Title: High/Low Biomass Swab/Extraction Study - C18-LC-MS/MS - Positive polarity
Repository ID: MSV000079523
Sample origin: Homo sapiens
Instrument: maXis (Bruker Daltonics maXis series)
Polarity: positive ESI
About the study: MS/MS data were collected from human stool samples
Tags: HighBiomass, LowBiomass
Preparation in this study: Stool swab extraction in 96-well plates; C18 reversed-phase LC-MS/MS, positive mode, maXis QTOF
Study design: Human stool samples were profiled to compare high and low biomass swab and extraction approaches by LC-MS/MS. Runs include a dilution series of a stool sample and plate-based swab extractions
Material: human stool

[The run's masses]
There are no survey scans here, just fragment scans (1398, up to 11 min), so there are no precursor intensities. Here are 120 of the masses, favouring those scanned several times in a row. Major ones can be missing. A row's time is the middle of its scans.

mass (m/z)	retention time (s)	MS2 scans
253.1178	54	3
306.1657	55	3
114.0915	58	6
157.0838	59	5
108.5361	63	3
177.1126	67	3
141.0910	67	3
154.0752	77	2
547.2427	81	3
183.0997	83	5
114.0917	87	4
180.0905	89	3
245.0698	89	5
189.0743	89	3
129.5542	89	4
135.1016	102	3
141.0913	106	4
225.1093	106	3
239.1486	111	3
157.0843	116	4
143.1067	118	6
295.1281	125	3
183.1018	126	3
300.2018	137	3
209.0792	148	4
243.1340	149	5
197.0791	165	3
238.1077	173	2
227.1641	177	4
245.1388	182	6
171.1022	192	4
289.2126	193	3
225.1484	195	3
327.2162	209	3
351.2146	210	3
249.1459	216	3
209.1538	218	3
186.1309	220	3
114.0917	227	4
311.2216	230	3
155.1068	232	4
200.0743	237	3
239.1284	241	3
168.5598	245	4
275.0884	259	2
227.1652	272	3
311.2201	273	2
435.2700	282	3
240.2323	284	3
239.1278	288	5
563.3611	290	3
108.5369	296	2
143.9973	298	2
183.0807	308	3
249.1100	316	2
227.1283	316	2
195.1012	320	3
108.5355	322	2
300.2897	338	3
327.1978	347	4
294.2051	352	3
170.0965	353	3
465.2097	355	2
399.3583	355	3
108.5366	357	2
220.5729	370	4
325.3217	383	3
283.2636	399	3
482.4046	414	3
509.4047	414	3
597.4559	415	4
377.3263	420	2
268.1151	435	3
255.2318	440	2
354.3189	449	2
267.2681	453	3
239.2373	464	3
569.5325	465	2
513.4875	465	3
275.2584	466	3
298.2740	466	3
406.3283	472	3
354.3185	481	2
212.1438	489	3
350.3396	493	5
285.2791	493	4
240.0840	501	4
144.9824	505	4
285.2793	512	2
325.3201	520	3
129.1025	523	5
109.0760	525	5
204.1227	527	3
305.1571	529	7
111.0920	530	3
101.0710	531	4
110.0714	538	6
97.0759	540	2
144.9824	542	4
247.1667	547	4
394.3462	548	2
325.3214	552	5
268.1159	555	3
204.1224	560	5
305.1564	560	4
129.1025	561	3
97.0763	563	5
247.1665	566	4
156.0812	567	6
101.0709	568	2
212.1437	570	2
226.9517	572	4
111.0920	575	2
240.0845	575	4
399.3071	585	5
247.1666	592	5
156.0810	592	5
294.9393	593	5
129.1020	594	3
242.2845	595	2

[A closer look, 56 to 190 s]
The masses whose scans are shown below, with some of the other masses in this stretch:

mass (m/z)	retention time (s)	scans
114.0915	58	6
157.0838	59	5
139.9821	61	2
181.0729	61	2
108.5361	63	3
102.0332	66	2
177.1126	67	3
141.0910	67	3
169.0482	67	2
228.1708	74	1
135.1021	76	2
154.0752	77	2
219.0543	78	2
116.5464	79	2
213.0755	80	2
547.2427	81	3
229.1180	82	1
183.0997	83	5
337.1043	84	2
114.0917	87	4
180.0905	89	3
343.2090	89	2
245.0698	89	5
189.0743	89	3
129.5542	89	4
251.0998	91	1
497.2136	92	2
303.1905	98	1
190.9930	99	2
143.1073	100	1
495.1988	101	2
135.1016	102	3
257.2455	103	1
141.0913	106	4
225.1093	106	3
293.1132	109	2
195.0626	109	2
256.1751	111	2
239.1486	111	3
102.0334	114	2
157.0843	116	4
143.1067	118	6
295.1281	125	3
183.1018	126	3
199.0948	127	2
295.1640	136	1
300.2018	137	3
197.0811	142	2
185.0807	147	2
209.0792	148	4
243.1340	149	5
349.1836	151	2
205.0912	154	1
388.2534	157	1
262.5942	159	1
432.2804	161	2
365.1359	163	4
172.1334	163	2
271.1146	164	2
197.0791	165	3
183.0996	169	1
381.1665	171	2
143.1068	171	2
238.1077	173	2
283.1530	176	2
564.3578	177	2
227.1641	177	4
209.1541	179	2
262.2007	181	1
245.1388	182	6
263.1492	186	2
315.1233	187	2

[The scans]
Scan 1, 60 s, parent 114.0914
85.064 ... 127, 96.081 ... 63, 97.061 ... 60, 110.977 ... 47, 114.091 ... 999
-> Ion C6H12NO+, likely [M+H]+ of C6H11NO; structure open.
Assigned peaks: m/z 85.064 C5H9O+; m/z 96.081 C6H10N+; m/z 114.091 precursor
Ranked candidates for C6H11NO [M+H]+: 0.26 Caprolactam, OC1=NCCCCC1; 0.07 8-oxa-2-azabicyclo[3.2.1]octane, C1CC2CCC(N1)O2; 0.04 2-(aminomethyl)cyclopentan-1-one, NCC1CCCC1=O; 0.63 something else

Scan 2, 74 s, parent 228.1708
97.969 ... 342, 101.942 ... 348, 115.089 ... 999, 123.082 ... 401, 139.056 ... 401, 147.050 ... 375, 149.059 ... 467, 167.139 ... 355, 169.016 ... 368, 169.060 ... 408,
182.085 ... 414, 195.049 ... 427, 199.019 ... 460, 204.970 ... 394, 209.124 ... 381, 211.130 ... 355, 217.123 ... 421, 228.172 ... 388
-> By mass alone: 123.082 C8H11O+.

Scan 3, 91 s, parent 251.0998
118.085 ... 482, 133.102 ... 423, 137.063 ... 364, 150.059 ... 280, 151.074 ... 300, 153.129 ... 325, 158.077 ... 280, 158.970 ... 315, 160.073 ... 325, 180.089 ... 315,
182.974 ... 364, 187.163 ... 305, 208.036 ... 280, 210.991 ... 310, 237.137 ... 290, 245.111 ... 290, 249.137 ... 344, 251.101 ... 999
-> Best ion formula, uncertain: C10H16N2NaO4+. Another ion of the same compound would help confirm this. Some main peaks are unassigned, so the spectrum may be mixed.

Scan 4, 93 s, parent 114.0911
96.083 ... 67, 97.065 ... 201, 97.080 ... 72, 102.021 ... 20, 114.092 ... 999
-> Composition C6H12NO+; not identified further.
Assigned peaks: m/z 97.065 C6H9O+; m/z 114.092 precursor

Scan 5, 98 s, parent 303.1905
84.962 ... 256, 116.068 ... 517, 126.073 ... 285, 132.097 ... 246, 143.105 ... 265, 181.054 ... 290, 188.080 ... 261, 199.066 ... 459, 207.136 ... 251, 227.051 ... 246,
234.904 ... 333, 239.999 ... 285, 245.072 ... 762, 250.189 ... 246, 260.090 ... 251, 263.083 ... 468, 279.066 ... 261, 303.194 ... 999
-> Unassigned.

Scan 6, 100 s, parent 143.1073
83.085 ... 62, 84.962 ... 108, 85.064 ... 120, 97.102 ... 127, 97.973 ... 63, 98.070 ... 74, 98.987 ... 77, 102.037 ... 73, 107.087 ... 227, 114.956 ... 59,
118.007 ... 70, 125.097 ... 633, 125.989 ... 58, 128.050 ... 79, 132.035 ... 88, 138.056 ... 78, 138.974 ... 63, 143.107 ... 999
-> Composition C8H15O2+; not identified further.
Assigned peaks: m/z 83.085 C6H11+; m/z 85.064 C5H9O+; m/z 97.102 C7H13+; m/z 107.087 C8H11+; m/z 125.097 C8H13O+; m/z 143.107 precursor

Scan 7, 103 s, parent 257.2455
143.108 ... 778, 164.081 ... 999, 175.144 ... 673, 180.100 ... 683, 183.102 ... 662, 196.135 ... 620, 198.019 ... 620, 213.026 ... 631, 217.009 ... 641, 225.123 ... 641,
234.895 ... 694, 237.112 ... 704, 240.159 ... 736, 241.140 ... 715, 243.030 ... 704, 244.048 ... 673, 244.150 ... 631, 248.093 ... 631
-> Best ion formula, uncertain: C16H33O2+. This scan alone may not settle the call. Some main peaks are unassigned, so the spectrum may be mixed.

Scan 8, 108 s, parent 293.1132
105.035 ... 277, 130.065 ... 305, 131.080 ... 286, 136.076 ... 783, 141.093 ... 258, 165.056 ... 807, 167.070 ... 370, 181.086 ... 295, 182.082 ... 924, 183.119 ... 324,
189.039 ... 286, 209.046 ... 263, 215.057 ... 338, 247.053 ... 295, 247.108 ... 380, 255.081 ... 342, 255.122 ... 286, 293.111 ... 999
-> Ion C14H17N2O5+, likely [M+H]+ of C14H16N2O5; structure open.

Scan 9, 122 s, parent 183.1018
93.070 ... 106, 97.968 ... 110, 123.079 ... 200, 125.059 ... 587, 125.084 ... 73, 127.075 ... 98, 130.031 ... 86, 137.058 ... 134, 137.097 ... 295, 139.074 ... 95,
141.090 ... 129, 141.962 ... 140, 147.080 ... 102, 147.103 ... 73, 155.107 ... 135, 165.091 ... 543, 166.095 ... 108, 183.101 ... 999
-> Best ion formula, uncertain: C10H15O3+.
Assigned peaks: m/z 93.070 C7H9+; m/z 125.059 C7H9O2+; m/z 127.075 C7H11O2+; m/z 137.097 C9H13O+; m/z 139.074 C8H11O2+; m/z 141.090 C8H13O2+; m/z 147.080 C10H11O+; m/z 155.107 C9H15O2+; m/z 165.091 C10H13O2+; m/z 183.101 precursor

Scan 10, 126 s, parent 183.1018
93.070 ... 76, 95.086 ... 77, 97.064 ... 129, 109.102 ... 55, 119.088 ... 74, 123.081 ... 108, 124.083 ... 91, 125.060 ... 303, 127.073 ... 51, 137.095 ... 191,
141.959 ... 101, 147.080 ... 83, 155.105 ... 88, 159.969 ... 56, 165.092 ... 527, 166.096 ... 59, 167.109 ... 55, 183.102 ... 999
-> Ion C10H15O3+, likely [M+H]+ of C10H14O3; structure open.
Assigned peaks: m/z 93.070 C7H9+; m/z 95.086 C7H11+; m/z 97.064 C6H9O+; m/z 109.102 C8H13+; m/z 123.081 C8H11O+; m/z 125.060 C7H9O2+; m/z 137.095 C9H13O+; m/z 147.080 C10H11O+; m/z 165.092 C10H13O2+; m/z 183.102 precursor

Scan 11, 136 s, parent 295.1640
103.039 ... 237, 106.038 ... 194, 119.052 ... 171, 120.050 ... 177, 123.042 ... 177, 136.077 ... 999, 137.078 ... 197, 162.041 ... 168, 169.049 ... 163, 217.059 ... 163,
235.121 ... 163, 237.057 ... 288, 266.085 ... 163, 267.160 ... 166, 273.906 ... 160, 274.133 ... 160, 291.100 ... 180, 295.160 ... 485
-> By mass alone: 103.039 C4H7O3+.

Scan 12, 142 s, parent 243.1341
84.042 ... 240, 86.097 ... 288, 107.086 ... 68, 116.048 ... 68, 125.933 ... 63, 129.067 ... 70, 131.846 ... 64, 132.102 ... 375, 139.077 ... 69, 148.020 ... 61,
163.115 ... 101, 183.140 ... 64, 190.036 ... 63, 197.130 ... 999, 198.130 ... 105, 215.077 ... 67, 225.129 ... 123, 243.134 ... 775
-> Ion C11H19N2O4+, likely [M+H]+ of C11H18N2O4; structure open. Likely class: Carboxylic acids and derivatives.
Assigned peaks: m/z 86.097 C5H12N+; m/z 107.086 C8H11+; m/z 129.067 C5H9N2O2+; m/z 132.102 C6H14NO2+; m/z 139.077 C8H11O2+; m/z 197.130 C10H17N2O2+; m/z 243.134 precursor
Ranked candidates for C11H18N2O4 [M+H]+: 0.37 Pyroglutamylleucine, CC(C)CC(NC(=O)C1CCC(=O)N1)C(=O)O; 0.07 PyroglutamylIsoleucine, CCC(C)C(NC(=O)C1CCC(=O)N1)C(=O)O; 0.03 CC=C(NC=O)C(=O)NC(CC(C)C)C(=O)O (in silico); 0.53 something else

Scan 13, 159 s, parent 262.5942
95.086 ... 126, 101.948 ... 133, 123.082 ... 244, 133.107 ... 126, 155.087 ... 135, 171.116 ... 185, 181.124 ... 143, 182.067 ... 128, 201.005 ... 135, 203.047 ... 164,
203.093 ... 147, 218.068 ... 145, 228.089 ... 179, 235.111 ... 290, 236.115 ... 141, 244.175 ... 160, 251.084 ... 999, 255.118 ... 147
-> Unknown.

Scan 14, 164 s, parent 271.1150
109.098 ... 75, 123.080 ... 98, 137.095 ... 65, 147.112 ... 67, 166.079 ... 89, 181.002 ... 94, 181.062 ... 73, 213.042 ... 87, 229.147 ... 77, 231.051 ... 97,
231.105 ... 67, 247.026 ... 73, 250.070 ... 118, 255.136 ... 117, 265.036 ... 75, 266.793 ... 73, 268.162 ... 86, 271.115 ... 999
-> Best ion formula, uncertain: C11H20NaO6+. Another ion of the same compound would help confirm this.

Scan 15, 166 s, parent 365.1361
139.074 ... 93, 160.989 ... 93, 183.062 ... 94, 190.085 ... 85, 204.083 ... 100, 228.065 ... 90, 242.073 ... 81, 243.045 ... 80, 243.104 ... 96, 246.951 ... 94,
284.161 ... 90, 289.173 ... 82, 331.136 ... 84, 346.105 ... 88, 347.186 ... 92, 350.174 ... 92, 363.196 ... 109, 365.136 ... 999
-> Composition C20H22NaO5+; not identified further. Another ion of the same compound would help confirm this.

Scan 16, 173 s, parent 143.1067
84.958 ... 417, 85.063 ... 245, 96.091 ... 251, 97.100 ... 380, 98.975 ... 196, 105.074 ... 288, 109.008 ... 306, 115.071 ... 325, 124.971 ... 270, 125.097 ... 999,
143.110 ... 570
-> Precursor loses CH2O2 to 97.100. By mass alone: 125.097 C8H13O+, 97.100 C7H13+.

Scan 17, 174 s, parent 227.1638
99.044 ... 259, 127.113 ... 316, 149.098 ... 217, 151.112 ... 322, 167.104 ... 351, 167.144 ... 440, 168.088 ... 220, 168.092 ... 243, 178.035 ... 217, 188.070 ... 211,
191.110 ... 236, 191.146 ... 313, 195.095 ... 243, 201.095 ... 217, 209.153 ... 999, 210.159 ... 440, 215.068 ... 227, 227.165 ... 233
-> Best ion formula, uncertain: C13H23O3+. Some main peaks are unassigned, so the spectrum may be mixed.

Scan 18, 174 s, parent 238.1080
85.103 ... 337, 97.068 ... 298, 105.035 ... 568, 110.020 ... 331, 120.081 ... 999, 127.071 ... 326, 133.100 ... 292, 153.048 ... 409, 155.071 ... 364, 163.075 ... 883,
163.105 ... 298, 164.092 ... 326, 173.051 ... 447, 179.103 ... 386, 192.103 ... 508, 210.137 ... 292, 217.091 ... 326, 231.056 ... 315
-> Candidate ion formulas, none certain: C12H16NO4+, score 0.72. If right, neutral C12H15NO4, [M+H]+. Assuming C12H16NO4+: peaks explained: 192.103 C11H14NO2+, 163.075 C10H11O2+, 155.071 C8H11O3+, 133.100 C10H13+, 120.081 C8H10N+, 105.035 C7H5O+. Precursor loses CH2O2 to 192.103, C2H5NO2 to 163.075.

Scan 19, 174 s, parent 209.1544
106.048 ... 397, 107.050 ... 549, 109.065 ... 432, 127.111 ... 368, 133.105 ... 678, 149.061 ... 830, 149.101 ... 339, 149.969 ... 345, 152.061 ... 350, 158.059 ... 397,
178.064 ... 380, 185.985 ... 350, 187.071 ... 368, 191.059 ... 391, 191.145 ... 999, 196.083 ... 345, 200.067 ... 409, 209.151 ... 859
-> Precursor loses H2O to 191.145. By mass alone: 107.050 C7H7O+.

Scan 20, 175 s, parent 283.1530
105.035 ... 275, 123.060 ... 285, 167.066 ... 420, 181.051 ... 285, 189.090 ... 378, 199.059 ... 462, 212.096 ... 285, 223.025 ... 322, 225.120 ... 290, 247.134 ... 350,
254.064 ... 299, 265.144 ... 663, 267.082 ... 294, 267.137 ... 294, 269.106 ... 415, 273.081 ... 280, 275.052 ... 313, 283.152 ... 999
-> Best ion formula, uncertain: C15H23O5+. This scan alone may not settle the call. Some main peaks are unassigned, so the spectrum may be mixed.

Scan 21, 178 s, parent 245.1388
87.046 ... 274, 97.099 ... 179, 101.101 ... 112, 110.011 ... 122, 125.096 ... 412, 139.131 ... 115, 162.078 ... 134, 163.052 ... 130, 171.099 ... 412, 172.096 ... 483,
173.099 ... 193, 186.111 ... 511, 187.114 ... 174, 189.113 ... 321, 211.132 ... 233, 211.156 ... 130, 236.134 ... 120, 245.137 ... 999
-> Best ion formula, uncertain: C12H21O5+. This scan alone may not settle the call. Some main peaks are unassigned, so the spectrum may be mixed.

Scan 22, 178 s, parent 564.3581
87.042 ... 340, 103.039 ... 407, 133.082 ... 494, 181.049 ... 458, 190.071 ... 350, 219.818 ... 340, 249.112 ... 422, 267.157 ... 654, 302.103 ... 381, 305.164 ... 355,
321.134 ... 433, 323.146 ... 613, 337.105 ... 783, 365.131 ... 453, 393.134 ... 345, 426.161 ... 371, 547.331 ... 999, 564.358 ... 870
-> Best ion formula, uncertain: C24H54NO13+. This scan alone may not settle the call.

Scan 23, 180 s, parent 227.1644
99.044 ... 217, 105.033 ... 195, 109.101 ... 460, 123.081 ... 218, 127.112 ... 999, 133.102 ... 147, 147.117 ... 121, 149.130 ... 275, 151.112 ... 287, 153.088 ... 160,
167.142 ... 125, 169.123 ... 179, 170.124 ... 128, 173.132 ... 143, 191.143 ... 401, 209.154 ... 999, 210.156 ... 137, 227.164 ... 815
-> Composition C13H23O3+; not identified further.
Assigned peaks: m/z 99.044 C5H7O2+; m/z 105.033 C7H5O+; m/z 109.101 C8H13+; m/z 123.081 C8H11O+; m/z 127.112 C8H15O+; m/z 133.102 C10H13+; m/z 147.117 C11H15+; m/z 151.112 C10H15O+; m/z 167.142 C11H19O+; m/z 169.123 C10H17O2+; m/z 173.132 C13H17+; m/z 191.143 C13H19O+; m/z 209.154 C13H21O2+; m/z 227.164 precursor

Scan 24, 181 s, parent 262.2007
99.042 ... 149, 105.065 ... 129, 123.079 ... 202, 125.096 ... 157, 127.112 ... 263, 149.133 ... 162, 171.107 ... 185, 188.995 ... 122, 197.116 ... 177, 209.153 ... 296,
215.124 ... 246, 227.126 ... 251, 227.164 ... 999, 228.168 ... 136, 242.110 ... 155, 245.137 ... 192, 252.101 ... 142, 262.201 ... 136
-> Best ion formula, uncertain: C13H28NO4+. Some main peaks are unassigned, so the spectrum may be mixed.

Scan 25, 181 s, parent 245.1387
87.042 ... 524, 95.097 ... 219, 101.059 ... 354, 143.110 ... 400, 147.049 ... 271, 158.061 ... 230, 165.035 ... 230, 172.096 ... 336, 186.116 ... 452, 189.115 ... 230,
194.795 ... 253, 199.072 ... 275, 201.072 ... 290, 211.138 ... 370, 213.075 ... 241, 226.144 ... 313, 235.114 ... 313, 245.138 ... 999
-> Composition C12H21O5+; not identified further. This scan alone may not settle the call. Some main peaks are unassigned, so the spectrum may be mixed.

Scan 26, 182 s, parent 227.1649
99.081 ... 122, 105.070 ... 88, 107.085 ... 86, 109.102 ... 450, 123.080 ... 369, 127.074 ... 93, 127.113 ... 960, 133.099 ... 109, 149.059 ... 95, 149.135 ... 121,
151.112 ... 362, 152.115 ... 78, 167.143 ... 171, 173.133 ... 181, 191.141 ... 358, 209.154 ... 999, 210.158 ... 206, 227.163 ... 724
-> Composition C13H23O3+; not identified further.
Assigned peaks: m/z 99.081 C6H11O+; m/z 105.070 C8H9+; m/z 107.085 C8H11+; m/z 109.102 C8H13+; m/z 123.080 C8H11O+; m/z 127.113 C8H15O+; m/z 151.112 C10H15O+; m/z 167.143 C11H19O+; m/z 173.133 C13H17+; m/z 191.141 C13H19O+; m/z 209.154 C13H21O2+; m/z 227.163 precursor

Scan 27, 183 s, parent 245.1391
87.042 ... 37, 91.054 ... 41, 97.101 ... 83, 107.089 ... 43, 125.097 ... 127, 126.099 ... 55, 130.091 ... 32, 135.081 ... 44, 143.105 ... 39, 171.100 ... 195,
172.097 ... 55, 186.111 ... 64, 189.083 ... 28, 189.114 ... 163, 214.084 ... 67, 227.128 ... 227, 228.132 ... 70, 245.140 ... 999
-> Best ion formula, uncertain: C12H21O5+.
Assigned peaks: m/z 91.054 C7H7+; m/z 97.101 C7H13+; m/z 125.097 C8H13O+; m/z 135.081 C9H11O+; m/z 171.100 C9H15O3+; m/z 227.128 C12H19O4+; m/z 245.140 precursor

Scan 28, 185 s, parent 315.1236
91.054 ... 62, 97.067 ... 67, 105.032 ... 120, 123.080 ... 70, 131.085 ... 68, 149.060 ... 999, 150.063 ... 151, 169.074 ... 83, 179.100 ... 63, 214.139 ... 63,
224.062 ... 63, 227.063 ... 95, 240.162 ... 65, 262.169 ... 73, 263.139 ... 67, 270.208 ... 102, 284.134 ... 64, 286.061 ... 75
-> Best ion formula, uncertain: C18H19O5+.
Assigned peaks: m/z 91.054 C7H7+; m/z 123.080 C8H11O+; m/z 131.085 C10H11+; m/z 149.060 C9H9O2+
Ranked candidates for C18H18O5 [M+H]+: 0.21 Diethylene glycol dibenzoate, O=C(OCCOCCOC(=O)c1ccccc1)c1ccccc1; 0.79 something else

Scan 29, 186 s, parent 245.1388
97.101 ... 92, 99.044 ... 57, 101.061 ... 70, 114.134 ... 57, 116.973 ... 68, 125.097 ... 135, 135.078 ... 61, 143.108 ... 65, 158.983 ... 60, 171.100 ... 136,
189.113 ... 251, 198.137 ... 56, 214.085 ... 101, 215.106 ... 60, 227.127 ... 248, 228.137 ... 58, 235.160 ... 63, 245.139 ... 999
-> Best ion formula, uncertain: C12H21O5+.

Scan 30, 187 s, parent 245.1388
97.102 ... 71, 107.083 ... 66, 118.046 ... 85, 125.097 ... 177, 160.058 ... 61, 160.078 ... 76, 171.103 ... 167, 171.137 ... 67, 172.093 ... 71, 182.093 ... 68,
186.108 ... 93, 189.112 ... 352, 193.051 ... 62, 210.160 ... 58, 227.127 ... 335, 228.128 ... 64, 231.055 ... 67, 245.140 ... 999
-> Best ion formula, uncertain: C12H21O5+.

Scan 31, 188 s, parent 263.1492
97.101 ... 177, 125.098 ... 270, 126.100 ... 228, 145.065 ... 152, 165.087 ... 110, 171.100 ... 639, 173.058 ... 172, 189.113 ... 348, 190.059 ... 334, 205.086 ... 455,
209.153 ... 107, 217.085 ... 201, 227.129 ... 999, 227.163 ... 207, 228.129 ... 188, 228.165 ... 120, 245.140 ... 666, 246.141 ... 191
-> Probably MG 9:1;O2, C12H22O6, as [M+H]+. Some main peaks are unassigned, so the spectrum may be mixed.

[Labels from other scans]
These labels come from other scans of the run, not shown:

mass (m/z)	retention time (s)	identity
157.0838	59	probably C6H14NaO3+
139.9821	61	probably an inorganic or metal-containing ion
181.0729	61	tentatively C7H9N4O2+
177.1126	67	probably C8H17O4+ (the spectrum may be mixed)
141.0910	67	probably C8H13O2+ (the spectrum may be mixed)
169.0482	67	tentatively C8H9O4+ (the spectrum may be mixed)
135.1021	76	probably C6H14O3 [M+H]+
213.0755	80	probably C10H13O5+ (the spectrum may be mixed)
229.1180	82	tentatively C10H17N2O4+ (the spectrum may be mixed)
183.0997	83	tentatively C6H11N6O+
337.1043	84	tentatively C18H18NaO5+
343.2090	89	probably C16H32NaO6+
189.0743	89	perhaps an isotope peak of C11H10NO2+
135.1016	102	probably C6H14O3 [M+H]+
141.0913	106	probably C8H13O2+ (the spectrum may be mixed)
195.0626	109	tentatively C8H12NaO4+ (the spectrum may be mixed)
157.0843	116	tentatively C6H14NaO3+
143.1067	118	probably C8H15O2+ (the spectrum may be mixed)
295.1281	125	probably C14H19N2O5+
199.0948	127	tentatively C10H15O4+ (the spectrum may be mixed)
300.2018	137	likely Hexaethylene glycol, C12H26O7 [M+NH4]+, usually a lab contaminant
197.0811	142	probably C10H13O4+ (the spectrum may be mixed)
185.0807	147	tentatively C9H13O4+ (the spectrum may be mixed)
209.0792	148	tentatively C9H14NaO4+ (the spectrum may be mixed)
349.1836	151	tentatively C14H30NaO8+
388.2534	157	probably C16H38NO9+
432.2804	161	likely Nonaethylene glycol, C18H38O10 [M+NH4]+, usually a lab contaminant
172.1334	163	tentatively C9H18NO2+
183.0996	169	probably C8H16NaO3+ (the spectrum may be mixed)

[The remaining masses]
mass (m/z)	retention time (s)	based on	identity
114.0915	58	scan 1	probably C6H11NO [M+H]+
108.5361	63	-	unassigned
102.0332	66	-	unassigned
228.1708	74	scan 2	unassigned
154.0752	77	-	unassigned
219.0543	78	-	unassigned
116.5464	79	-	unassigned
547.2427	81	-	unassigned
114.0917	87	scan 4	C6H12NO+
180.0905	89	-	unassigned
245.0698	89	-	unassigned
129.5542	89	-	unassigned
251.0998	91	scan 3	tentatively C10H16N2NaO4+ (the spectrum may be mixed)
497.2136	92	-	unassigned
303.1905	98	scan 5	unassigned
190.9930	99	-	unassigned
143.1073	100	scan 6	C8H15O2+
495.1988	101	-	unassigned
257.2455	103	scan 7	tentatively C16H33O2+ (the spectrum may be mixed)
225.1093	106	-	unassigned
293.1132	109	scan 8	probably C14H16N2O5 [M+H]+
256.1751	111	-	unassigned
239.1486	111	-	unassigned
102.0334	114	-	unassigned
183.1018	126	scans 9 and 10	probably C10H14O3 [M+H]+
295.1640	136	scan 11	unassigned
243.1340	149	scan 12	probably C11H18N2O4 [M+H]+
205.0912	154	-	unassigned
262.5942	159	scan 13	unassigned
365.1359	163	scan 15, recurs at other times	probably C20H22NaO5+ (perhaps background, or a peak's tail)
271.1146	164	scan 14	tentatively C11H20NaO6+
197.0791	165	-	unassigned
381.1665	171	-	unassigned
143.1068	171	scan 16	unassigned
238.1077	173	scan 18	unassigned
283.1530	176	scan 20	tentatively C15H23O5+ (the spectrum may be mixed)
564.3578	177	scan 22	tentatively C24H54NO13+
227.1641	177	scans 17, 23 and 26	tentatively C13H23O3+ (the spectrum may be mixed)
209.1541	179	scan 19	unassigned
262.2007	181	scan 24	tentatively C13H28NO4+ (the spectrum may be mixed)
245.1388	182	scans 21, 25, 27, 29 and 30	tentatively C12H21O5+ (the spectrum may be mixed)
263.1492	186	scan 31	likely MG 9:1;O2, C12H22O6 [M+H]+ (the spectrum may be mixed)
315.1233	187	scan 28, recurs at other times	tentatively C18H19O5+ (perhaps background, or a peak's tail)